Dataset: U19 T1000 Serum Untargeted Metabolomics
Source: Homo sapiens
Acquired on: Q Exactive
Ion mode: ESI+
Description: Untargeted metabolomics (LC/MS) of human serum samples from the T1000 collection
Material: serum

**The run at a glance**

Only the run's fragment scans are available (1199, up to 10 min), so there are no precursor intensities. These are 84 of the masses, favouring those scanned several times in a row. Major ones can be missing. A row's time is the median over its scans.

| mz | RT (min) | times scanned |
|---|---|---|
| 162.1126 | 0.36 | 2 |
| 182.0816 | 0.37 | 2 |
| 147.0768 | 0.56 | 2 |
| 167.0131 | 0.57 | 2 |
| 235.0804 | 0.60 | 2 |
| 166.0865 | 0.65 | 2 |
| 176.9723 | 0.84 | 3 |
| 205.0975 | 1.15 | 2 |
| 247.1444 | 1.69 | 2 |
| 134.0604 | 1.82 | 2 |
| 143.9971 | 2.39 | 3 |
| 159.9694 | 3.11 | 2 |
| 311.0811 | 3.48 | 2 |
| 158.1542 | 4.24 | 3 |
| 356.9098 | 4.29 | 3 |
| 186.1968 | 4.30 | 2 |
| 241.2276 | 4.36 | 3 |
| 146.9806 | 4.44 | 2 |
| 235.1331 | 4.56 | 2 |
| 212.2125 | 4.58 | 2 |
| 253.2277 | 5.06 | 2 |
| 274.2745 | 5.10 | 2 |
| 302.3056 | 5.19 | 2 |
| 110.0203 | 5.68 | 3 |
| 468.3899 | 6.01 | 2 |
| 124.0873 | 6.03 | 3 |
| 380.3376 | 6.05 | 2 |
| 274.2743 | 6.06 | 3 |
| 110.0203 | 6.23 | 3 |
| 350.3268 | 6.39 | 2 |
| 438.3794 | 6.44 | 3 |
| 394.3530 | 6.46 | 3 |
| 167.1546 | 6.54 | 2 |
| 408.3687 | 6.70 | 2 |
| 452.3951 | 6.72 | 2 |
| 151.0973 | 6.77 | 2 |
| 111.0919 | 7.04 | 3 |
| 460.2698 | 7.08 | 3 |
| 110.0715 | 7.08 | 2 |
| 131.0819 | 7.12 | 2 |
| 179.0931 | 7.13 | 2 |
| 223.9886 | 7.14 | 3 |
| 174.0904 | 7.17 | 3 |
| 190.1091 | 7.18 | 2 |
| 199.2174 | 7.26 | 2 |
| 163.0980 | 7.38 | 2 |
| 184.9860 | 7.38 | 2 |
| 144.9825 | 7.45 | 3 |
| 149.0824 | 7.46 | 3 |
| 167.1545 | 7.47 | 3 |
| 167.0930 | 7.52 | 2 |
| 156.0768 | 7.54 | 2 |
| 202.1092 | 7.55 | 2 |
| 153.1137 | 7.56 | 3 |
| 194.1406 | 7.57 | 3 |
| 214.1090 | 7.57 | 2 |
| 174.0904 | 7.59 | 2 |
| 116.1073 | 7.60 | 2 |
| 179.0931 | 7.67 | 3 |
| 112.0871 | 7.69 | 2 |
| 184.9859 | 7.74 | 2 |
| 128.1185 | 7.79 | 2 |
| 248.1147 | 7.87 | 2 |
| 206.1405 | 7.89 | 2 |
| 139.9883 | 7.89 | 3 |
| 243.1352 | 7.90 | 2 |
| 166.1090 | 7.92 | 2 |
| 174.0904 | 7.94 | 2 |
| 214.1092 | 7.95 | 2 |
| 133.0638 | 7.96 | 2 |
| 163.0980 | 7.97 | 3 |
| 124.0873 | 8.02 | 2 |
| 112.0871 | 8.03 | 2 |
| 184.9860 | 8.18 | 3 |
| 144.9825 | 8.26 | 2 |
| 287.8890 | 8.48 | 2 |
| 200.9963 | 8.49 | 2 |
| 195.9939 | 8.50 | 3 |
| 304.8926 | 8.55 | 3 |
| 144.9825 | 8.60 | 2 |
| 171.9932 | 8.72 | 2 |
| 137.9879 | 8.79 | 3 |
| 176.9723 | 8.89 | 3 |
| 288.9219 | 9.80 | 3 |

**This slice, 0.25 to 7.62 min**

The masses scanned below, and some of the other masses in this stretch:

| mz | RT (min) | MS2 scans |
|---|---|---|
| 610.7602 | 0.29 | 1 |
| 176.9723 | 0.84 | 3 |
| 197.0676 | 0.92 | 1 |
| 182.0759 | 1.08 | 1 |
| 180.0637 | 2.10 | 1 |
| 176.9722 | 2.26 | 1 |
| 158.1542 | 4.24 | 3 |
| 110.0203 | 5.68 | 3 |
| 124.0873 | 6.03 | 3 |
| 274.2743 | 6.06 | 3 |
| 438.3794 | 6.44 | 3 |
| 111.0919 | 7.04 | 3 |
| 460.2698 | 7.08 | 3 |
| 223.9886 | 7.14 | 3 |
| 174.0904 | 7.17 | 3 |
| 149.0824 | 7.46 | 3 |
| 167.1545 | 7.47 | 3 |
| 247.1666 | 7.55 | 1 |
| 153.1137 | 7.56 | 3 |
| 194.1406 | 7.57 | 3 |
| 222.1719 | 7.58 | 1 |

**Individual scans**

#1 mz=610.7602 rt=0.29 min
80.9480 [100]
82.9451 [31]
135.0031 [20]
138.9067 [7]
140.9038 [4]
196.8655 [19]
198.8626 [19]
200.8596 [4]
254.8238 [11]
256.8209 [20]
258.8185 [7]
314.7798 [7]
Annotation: Likely inorganic or metal-containing ion.

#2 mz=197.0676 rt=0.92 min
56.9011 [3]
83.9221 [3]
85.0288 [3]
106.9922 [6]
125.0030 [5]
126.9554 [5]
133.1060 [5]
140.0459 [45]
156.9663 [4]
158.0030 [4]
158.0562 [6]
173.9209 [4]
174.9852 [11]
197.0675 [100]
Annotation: Tentatively 1,7-dimethyluric acid, Cn1c(=O)[nH]c2[nH]c(=O)n(C)c2c1=O (C7H8N4O3, [M+H]+). A better scan would help confirm this.
Fragment ions:
  85.0288 = C4H5O2+
  140.0459 = C5H6N3O2+ (loss of C2H3NO)
  158.0562 = C5H8N3O3+ (loss of C2HN)
  197.0675 = C7H9N4O3+ (precursor)
Structure candidates for C7H8N4O3 [M+H]+, most likely first:
  1,7-dimethyluric acid, Cn1c(=O)[nH]c2[nH]c(=O)n(C)c2c1=O (0.56)
  something else (0.44)

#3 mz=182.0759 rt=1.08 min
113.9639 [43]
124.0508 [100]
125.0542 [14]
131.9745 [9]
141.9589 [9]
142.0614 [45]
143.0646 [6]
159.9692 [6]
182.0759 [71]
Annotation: Tentatively Theophylline, Cn1c(=O)c2[nH]cnc2n(C)c1=O (C7H8N4O2, [M+H]+). The selected precursor is its M+1 isotope peak.

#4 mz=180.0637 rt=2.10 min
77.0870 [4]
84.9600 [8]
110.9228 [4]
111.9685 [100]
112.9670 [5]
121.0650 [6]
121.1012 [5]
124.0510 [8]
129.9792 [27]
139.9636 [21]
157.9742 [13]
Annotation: By mass alone: 124.0510 C5H6N3O+.

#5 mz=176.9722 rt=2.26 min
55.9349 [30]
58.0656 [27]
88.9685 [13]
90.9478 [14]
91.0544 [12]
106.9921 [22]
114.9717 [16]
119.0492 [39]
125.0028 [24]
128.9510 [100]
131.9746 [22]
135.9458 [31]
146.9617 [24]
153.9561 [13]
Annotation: Reads as iron adduct ion (FeC3H7NO4+).

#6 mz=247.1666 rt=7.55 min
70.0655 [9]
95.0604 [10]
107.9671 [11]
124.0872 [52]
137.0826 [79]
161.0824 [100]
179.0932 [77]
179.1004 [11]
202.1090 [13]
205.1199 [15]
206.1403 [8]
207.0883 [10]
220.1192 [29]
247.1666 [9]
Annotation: Ion formula probably C12H19N6+. A better scan would help confirm this.
Fragment ions:
  70.0655 = C4H8N+
  95.0604 = C5H7N2+
  124.0872 = C6H10N3+
  137.0826 = C6H9N4+
  161.0824 = C8H9N4+ (loss of C4H10N2)
  202.1090 = C10H12N5+ (loss of C2H7N)
  205.1199 = C9H13N6+ (loss of C3H6)
  206.1403 = C10H16N5+ (loss of C2H3N)
  247.1666 = C12H19N6+ (precursor)

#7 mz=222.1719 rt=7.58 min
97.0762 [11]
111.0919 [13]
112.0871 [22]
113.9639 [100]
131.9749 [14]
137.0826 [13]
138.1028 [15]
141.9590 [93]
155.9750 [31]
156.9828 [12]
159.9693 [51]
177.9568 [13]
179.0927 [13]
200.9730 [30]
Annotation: Ion formula probably C11H20N5+. This spectrum alone may not be enough to confirm it. Much of the strong signal is not assigned to this ion.

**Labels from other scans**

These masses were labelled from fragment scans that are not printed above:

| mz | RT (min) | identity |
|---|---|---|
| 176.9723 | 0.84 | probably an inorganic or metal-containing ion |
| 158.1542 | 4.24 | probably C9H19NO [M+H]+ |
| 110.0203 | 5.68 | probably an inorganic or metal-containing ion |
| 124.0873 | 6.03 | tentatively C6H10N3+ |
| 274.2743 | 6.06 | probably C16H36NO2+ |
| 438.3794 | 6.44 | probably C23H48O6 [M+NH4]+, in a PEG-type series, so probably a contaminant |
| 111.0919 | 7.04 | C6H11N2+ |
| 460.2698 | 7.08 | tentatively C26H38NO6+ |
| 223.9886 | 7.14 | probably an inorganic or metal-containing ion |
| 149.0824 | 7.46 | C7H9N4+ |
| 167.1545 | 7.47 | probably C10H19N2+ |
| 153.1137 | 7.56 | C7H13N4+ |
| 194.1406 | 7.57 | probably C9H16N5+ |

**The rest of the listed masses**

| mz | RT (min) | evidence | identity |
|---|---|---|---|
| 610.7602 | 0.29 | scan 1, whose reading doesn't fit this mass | no label |
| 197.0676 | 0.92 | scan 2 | tentatively 1,7-dimethyluric acid, C7H8N4O3 [M+H]+ |
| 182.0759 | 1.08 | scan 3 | perhaps an isotope peak of C7H9N4O2+ |
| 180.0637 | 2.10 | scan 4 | no label |
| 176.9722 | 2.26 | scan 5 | probably an iron adduct ion |
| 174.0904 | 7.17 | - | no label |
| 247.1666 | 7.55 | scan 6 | tentatively C12H19N6+ |
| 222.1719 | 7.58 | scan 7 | tentatively C11H20N5+ (the spectrum may be mixed) |